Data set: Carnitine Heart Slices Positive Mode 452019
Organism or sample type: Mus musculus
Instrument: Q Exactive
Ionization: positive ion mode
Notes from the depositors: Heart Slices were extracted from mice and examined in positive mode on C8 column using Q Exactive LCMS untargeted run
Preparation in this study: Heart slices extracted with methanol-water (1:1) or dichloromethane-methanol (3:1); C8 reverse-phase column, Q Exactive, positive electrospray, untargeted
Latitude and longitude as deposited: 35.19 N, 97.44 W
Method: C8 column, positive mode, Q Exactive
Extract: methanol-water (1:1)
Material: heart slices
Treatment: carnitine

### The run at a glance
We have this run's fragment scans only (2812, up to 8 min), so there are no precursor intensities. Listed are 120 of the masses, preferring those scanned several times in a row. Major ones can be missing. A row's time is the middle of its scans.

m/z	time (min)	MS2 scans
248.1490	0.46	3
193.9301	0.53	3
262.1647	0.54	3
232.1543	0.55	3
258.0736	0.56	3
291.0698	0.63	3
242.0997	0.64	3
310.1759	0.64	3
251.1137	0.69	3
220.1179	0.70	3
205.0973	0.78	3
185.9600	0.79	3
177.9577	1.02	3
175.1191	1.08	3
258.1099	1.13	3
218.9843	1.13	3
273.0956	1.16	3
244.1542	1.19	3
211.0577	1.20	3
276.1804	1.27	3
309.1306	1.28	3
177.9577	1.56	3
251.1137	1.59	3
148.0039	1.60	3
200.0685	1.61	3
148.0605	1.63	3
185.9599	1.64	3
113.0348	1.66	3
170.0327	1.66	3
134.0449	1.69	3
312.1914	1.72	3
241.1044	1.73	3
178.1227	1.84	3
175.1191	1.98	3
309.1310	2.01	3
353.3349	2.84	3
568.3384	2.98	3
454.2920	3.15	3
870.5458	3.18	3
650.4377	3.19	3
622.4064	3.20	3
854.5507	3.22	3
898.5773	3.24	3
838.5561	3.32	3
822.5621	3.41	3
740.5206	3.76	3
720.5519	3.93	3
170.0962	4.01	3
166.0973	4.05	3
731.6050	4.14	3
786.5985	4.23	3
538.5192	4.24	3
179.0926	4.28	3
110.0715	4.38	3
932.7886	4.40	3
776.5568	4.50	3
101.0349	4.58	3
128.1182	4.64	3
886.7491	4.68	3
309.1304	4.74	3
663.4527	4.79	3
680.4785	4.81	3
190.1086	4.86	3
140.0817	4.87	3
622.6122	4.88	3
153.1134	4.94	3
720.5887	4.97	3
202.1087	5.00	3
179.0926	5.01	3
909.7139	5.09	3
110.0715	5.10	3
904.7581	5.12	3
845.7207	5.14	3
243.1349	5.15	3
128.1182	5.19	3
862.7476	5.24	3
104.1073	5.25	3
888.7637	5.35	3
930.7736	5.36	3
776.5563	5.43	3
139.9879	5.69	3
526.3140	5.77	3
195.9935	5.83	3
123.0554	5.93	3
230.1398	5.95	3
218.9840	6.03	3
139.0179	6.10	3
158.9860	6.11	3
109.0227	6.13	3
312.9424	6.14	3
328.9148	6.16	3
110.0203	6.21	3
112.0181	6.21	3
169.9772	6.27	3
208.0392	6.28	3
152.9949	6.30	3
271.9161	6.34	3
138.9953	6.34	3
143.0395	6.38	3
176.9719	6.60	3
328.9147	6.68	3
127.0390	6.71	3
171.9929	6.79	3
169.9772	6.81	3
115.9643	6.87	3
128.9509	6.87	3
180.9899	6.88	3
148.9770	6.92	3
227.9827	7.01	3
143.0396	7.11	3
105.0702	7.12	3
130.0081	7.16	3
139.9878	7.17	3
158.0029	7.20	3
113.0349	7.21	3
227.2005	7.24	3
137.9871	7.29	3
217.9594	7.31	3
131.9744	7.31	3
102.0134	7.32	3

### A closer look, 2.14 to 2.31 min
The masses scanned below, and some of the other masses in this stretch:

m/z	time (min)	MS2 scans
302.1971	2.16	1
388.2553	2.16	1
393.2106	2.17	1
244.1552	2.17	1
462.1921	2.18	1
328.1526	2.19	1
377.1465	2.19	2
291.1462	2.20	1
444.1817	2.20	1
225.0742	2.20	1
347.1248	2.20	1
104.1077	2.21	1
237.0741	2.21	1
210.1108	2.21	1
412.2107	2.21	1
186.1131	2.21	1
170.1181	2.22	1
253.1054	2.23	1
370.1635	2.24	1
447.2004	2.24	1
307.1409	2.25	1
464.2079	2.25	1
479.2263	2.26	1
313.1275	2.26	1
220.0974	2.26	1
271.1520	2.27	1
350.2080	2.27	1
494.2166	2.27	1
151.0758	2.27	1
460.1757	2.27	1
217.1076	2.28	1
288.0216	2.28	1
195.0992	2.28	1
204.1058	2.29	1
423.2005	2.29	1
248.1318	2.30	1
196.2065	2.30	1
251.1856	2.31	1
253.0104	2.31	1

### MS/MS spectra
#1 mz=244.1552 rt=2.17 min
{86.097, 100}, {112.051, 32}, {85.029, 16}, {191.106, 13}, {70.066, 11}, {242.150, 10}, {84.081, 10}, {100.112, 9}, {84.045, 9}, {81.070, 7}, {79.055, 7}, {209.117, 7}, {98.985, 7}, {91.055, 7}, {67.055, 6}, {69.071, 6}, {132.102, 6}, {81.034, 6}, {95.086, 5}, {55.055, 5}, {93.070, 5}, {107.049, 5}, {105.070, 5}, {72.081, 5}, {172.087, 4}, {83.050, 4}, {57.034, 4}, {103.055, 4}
Low-mass fragments fit 100.112 C6H14N+, 95.086 C7H11+, 93.070 C7H9+, 86.097 C5H12N+, 85.029 C4H5O2+, 84.081 C5H10N+, 84.045 C4H6NO+, 81.070 C6H9+, 81.034 C5H5O+, 79.055 C6H7+, 70.066 C4H8N+, 69.071 C5H9+, 67.055 C5H7+, 55.055 C4H7+.

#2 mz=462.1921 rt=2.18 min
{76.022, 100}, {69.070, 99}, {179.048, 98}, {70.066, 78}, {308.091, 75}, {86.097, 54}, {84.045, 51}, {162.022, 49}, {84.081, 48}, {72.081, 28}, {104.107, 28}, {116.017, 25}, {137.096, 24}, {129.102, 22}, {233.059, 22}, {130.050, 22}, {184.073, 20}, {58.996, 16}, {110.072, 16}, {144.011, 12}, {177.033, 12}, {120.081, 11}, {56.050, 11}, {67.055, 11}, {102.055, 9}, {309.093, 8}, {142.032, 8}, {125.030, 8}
Low-mass fragments fit 130.050 C5H8NO3+, 120.081 C8H10N+, 110.072 C5H8N3+, 104.107 C5H14NO+, 102.055 C4H8NO2+, 86.097 C5H12N+, 84.081 C5H10N+, 84.045 C4H6NO+, 72.081 C4H10N+, 70.066 C4H8N+, 69.070 C5H9+, 67.055 C5H7+, 56.050 C3H6N+.

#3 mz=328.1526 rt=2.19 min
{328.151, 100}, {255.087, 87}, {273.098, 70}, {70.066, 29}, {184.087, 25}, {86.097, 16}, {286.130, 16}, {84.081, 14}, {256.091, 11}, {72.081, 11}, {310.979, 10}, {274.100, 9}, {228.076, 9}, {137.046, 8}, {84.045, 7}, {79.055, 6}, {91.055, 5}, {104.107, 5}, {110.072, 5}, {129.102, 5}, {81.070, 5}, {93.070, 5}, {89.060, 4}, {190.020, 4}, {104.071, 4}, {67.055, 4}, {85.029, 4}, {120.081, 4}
Low-mass fragments fit 110.072 C5H8N3+, 104.107 C5H14NO+, 93.070 C7H9+, 91.055 C7H7+, 89.060 C4H9O2+, 86.097 C5H12N+, 84.081 C5H10N+, 84.045 C4H6NO+, 81.070 C6H9+, 79.055 C6H7+, 72.081 C4H10N+, 70.066 C4H8N+.

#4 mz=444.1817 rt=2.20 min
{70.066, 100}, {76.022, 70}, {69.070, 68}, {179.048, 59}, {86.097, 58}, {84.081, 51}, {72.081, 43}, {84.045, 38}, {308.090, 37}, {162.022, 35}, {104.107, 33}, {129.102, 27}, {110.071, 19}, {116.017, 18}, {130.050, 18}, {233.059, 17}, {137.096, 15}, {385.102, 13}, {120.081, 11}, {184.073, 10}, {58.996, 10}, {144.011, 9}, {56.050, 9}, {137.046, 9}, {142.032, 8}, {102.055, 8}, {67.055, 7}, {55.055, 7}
C19H30N3O7S+; most likely C19H29N3O7S as [M+H]+. No structure assigned.
Ranked candidates for C19H29N3O7S [M+H]+:
  0.20 CCCCC=CC=CC(=O)NC(CCC(=O)NC(CS)C(=O)NCC(=O)O)C(=O)O (in silico)
  0.80 something else
Peak assignments:
  179.048 C5H11N2O3S+
  162.022 C5H8NO3S+
  144.011 C5H6NO2S+
  142.032 C6H8NOS+
  137.096 C9H13O+
  130.050 C5H8NO3+
  129.102 C6H13N2O+
  120.081 C8H10N+
  116.017 C4H6NOS+
  110.071 C5H8N3+
  104.107 C5H14NO+
  102.055 C4H8NO2+
  86.097 C5H12N+
  84.081 C5H10N+
  84.045 C4H6NO+
  76.022 C2H6NS+
  72.081 C4H10N+
  70.066 C4H8N+
  69.070 C5H9+
  67.055 C5H7+
  58.996 C2H3S+
  56.050 C3H6N+
  55.055 C4H7+

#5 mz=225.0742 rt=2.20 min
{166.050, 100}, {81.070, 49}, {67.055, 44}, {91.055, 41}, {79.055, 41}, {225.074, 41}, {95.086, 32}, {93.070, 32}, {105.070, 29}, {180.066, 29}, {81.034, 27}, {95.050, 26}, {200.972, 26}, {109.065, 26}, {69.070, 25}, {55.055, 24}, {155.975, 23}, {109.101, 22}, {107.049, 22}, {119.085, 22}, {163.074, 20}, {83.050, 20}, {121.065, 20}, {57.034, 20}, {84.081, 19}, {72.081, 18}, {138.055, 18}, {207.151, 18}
Low-mass fragments fit 119.085 C9H11+, 109.065 C7H9O+, 107.049 C7H7O+, 105.070 C8H9+, 95.086 C7H11+, 95.050 C6H7O+, 93.070 C7H9+, 91.055 C7H7+, 83.050 C5H7O+, 81.070 C6H9+, 81.034 C5H5O+, 79.055 C6H7+, 72.081 C4H10N+, 69.070 C5H9+, 67.055 C5H7+, 57.034 C3H5O+, 55.055 C4H7+.

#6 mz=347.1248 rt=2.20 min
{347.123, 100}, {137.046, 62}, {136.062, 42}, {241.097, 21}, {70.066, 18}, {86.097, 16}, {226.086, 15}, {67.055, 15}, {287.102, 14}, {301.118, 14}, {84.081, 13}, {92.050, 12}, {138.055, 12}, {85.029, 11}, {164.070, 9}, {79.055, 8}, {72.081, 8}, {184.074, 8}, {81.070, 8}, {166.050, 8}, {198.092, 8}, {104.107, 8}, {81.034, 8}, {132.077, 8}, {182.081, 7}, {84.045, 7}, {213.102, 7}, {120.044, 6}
Low-mass fragments fit 138.055 C7H8NO2+, 104.107 C5H14NO+, 92.050 C6H6N+, 86.097 C5H12N+, 85.029 C4H5O2+, 84.081 C5H10N+, 84.045 C4H6NO+, 81.070 C6H9+, 81.034 C5H5O+, 79.055 C6H7+, 72.081 C4H10N+, 70.066 C4H8N+, 67.055 C5H7+.

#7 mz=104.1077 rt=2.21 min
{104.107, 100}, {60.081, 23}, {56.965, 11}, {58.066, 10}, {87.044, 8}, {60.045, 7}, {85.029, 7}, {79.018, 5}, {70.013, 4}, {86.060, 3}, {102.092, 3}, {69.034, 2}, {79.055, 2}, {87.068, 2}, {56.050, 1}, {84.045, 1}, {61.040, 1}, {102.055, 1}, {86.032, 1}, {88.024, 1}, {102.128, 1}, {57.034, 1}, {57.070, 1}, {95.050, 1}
Ion formula probably C5H14NO+.

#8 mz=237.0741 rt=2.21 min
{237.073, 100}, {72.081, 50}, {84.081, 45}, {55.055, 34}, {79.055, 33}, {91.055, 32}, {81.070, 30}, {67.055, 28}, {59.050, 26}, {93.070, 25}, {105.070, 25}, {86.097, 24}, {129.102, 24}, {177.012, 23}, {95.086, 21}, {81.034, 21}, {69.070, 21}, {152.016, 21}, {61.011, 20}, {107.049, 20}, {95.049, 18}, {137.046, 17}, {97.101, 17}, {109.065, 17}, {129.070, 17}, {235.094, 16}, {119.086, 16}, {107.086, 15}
Low-mass fragments fit 129.070 C10H9+, 119.086 C9H11+, 109.065 C7H9O+, 107.086 C8H11+, 107.049 C7H7O+, 105.070 C8H9+, 97.101 C7H13+, 95.086 C7H11+, 95.049 C6H7O+, 93.070 C7H9+, 91.055 C7H7+, 86.097 C5H12N+, 84.081 C5H10N+, 81.070 C6H9+, 81.034 C5H5O+, 79.055 C6H7+, 72.081 C4H10N+, 69.070 C5H9+, 67.055 C5H7+, 59.050 C3H7O+, 55.055 C4H7+.

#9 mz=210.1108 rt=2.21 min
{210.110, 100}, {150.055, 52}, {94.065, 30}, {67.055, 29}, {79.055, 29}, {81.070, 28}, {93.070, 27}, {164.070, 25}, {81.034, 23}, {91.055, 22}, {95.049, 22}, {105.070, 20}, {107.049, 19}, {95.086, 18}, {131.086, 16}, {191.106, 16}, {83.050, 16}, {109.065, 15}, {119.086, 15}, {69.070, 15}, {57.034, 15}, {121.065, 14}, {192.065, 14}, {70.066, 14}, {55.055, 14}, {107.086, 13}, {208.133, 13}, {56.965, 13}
Ion formula probably C9H17NNaO3+. Another ion of the same compound would help confirm this.
Peak assignments:
  210.110 precursor
  121.065 C8H9O+
  119.086 C9H11+
  109.065 C7H9O+
  107.086 C8H11+
  107.049 C7H7O+
  105.070 C8H9+
  95.086 C7H11+
  95.049 C6H7O+
  94.065 C6H8N+
  93.070 C7H9+
  91.055 C7H7+
  83.050 C5H7O+
  81.070 C6H9+
  81.034 C5H5O+
  79.055 C6H7+
  70.066 C4H8N+
  69.070 C5H9+
  67.055 C5H7+
  57.034 C3H5O+
  55.055 C4H7+

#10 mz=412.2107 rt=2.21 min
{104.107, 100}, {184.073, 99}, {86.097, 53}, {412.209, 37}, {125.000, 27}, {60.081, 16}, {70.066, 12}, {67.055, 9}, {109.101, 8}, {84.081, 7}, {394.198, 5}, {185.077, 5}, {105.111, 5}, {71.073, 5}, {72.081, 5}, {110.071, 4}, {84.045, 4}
A weak lead: LPC 9:1;O, C17H34NO8P, [M+H]+.
Peak assignments:
  412.209 precursor
  125.000 C2H6O4P+
  109.101 C8H13+
  104.107 C5H14NO+
  86.097 C5H12N+
  84.081 C5H10N+
  72.081 C4H10N+
  70.066 C4H8N+
  67.055 C5H7+
  60.081 C3H10N+

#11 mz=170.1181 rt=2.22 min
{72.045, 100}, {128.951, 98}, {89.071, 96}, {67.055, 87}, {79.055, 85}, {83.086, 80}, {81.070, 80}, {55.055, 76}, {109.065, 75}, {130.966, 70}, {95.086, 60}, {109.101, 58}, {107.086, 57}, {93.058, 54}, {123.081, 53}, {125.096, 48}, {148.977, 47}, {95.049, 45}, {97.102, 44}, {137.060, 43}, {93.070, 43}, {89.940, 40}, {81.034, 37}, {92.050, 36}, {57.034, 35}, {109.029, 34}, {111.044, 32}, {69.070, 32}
Ion formula probably C9H16NO2+. A better scan would help confirm this.
Peak assignments:
  125.096 C8H13O+ (loss of CH3NO)
  123.081 C8H11O+ (loss of CH5NO)
  111.044 C6H7O2+ (loss of C3H9N)
  109.101 C8H13+ (loss of CH3NO2)
  109.065 C7H9O+ (loss of C2H7NO)
  107.086 C8H11+ (loss of CH5NO2)
  97.102 C7H13+ (loss of C2H3NO2)
  95.086 C7H11+ (loss of C2H5NO2)
  95.049 C6H7O+ (loss of C3H9NO)
  93.070 C7H9+ (loss of C2H7NO2)
  93.058 C6H7N+•
  92.050 C6H6N+
  83.086 C6H11+ (loss of C3H5NO2)
  81.070 C6H9+ (loss of C3H7NO2)
  81.034 C5H5O+ (loss of C4H11NO)
  79.055 C6H7+ (loss of C3H9NO2)
  72.045 C3H6NO+ (loss of C6H10O)
  69.070 C5H9+
  67.055 C5H7+
  57.034 C3H5O+
  55.055 C4H7+

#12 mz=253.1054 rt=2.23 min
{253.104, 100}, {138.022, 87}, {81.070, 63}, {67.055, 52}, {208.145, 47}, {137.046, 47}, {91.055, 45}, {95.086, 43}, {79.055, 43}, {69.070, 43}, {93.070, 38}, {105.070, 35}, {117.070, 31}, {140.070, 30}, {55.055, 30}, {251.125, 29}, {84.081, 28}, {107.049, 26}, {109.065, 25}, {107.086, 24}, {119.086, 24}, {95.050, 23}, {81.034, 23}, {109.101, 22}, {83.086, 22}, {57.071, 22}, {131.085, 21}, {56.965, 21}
Losses from the precursor: C6H10O4 to 107.049. Low-mass fragments fit 131.085 C10H11+, 119.086 C9H11+, 117.070 C9H9+, 109.101 C8H13+, 107.086 C8H11+, 107.049 C7H7O+, 105.070 C8H9+, 95.086 C7H11+, 95.050 C6H7O+, 93.070 C7H9+, 91.055 C7H7+, 84.081 C5H10N+, 83.086 C6H11+, 81.070 C6H9+, 81.034 C5H5O+, 79.055 C6H7+, 69.070 C5H9+, 67.055 C5H7+, 57.071 C4H9+, 55.055 C4H7+.

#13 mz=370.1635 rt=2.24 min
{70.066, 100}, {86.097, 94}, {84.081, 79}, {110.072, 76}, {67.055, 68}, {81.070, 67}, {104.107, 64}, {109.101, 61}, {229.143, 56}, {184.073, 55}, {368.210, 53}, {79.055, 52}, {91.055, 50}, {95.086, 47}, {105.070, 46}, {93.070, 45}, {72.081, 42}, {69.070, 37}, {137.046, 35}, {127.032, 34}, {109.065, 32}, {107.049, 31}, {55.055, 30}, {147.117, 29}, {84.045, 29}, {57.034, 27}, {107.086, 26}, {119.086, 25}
Ion formula probably C14H29NO8P+. A better scan would help confirm this.
Peak assignments:
  147.117 C11H15+
  137.046 C4H9O5+
  119.086 C9H11+
  109.101 C8H13+
  109.065 C7H9O+
  107.086 C8H11+
  107.049 C7H7O+
  105.070 C8H9+
  104.107 C5H14NO+
  95.086 C7H11+
  93.070 C7H9+
  91.055 C7H7+
  86.097 C5H12N+
  84.081 C5H10N+
  84.045 C4H6NO+
  81.070 C6H9+
  79.055 C6H7+
  72.081 C4H10N+
  70.066 C4H8N+
  69.070 C5H9+
  67.055 C5H7+
  57.034 C3H5O+
  55.055 C4H7+

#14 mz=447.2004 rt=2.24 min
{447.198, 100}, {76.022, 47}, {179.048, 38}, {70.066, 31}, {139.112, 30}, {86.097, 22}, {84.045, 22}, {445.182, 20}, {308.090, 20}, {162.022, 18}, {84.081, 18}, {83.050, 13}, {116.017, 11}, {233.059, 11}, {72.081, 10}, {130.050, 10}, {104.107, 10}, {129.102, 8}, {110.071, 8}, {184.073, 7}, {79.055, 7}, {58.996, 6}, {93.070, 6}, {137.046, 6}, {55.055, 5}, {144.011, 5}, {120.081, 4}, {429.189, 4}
Low-mass fragments fit 130.050 C5H8NO3+, 120.081 C8H10N+, 110.071 C5H8N3+, 104.107 C5H14NO+, 93.070 C7H9+, 86.097 C5H12N+, 84.081 C5H10N+, 84.045 C4H6NO+, 83.050 C5H7O+, 79.055 C6H7+, 72.081 C4H10N+, 70.066 C4H8N+, 55.055 C4H7+.

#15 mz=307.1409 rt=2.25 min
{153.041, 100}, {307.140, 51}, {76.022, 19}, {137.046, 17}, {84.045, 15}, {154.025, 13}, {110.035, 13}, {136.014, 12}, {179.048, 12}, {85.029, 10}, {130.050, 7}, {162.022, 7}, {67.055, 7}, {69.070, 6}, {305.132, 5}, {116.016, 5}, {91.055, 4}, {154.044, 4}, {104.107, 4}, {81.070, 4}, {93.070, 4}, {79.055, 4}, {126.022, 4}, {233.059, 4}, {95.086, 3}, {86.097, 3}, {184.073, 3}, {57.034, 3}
Low-mass fragments fit 130.050 C5H8NO3+, 110.035 C4H4N3O+, 85.029 C4H5O2+, 84.045 C4H6NO+, 69.070 C5H9+, 67.055 C5H7+.

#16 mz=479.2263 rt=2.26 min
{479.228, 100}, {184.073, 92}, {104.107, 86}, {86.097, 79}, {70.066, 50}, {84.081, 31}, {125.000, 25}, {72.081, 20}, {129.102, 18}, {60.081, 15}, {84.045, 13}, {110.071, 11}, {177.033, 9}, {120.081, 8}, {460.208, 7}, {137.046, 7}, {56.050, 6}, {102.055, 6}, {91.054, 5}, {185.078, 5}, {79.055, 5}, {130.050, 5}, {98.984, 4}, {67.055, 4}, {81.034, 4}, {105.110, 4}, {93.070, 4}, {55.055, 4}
Low-mass fragments fit 120.081 C8H10N+, 110.071 C5H8N3+, 104.107 C5H14NO+, 102.055 C4H8NO2+, 91.054 C7H7+, 86.097 C5H12N+, 84.081 C5H10N+, 84.045 C4H6NO+, 72.081 C4H10N+, 70.066 C4H8N+, 60.081 C3H10N+, 56.050 C3H6N+.

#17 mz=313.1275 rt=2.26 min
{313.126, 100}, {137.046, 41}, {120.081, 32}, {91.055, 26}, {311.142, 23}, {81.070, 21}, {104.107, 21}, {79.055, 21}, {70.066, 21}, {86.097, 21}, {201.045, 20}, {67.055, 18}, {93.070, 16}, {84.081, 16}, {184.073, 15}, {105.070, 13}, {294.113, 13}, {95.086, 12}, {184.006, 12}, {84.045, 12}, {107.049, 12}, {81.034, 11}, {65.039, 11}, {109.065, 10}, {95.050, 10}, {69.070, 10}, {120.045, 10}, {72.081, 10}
Low-mass fragments fit 120.081 C8H10N+, 109.065 C7H9O+, 107.049 C7H7O+, 105.070 C8H9+, 104.107 C5H14NO+, 95.086 C7H11+, 95.050 C6H7O+, 93.070 C7H9+, 91.055 C7H7+, 86.097 C5H12N+, 84.081 C5H10N+, 84.045 C4H6NO+, 81.070 C6H9+, 81.034 C5H5O+, 79.055 C6H7+, 72.081 C4H10N+, 70.066 C4H8N+, 69.070 C5H9+, 67.055 C5H7+, 65.039 C5H5+.

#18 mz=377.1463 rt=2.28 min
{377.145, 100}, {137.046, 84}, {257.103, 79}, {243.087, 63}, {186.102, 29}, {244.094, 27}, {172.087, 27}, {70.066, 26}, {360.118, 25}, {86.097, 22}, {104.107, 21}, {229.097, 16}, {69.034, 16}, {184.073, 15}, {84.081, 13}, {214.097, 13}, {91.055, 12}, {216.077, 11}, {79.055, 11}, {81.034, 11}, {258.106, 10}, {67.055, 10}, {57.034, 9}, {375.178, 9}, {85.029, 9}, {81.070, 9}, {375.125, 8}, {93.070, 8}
Tentatively Riboflavin, Cc1cc2nc3c(=O)[nH]c(=O)nc-3n(CC(O)C(O)C(O)CO)c2cc1C (C17H20N4O6, [M+H]+).
Ranked candidates for C17H20N4O6 [M+H]+:
  0.61 Riboflavin, Cc1cc2nc3c(=O)[nH]c(=O)nc-3n(CC(O)C(O)C(O)CO)c2cc1C
  0.06 Cc1cc2nc3[nH]c(=O)n(CC(O)C(O)C(O)CO)c(=O)c3nc2cc1C
  0.06 Cc1cc(CC(O)C(O)C(O)CO)c2nc3[nH]c(=O)[nH]c(=O)c3nc2c1C
  0.03 Cc1ccc2nc3c(=O)[nH]c(=O)nc-3n(CC(O)C(O)C(O)CO)c2c1C
  0.24 something else
Peak assignments:
  377.145 precursor
  244.094 C9H14N3O5+
  229.097 C13H13N2O2+
  216.077 C11H10N3O2+
  214.097 C12H12N3O+
  186.102 C11H12N3+
  172.087 C10H10N3+
  104.107 C5H14NO+
  93.070 C7H9+
  91.055 C7H7+
  86.097 C5H12N+
  85.029 C4H5O2+
  84.081 C5H10N+
  81.070 C6H9+
  81.034 C5H5O+
  79.055 C6H7+
  70.066 C4H8N+
  69.034 C4H5O+
  67.055 C5H7+
  57.034 C3H5O+

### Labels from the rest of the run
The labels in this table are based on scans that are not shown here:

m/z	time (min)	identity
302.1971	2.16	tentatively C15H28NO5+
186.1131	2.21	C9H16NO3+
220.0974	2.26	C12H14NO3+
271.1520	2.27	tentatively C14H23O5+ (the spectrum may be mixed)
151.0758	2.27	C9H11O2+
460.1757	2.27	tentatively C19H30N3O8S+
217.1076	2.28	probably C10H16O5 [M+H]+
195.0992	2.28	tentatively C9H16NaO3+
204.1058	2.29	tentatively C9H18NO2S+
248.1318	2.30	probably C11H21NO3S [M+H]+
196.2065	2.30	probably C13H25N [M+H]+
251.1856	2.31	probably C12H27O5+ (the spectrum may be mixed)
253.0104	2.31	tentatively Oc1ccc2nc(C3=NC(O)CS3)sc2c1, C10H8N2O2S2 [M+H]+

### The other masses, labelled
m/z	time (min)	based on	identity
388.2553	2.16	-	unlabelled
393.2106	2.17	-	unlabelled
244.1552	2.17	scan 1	unlabelled
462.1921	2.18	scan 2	unlabelled
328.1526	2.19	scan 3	unlabelled
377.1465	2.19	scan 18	tentatively Riboflavin, C17H20N4O6 [M+H]+
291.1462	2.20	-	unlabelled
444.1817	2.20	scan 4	probably C19H29N3O7S [M+H]+
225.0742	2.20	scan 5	unlabelled
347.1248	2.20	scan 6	unlabelled
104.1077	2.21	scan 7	tentatively C5H14NO+
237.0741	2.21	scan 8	unlabelled
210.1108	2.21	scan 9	tentatively C9H17NNaO3+
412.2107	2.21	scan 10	tentatively LPC 9:1;O, C17H34NO8P [M+H]+
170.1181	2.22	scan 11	tentatively C9H16NO2+
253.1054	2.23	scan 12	unlabelled
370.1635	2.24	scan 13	tentatively C14H29NO8P+
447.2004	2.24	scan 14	unlabelled
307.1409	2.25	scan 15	unlabelled
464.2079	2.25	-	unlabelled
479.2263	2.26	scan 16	unlabelled
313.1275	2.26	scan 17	unlabelled
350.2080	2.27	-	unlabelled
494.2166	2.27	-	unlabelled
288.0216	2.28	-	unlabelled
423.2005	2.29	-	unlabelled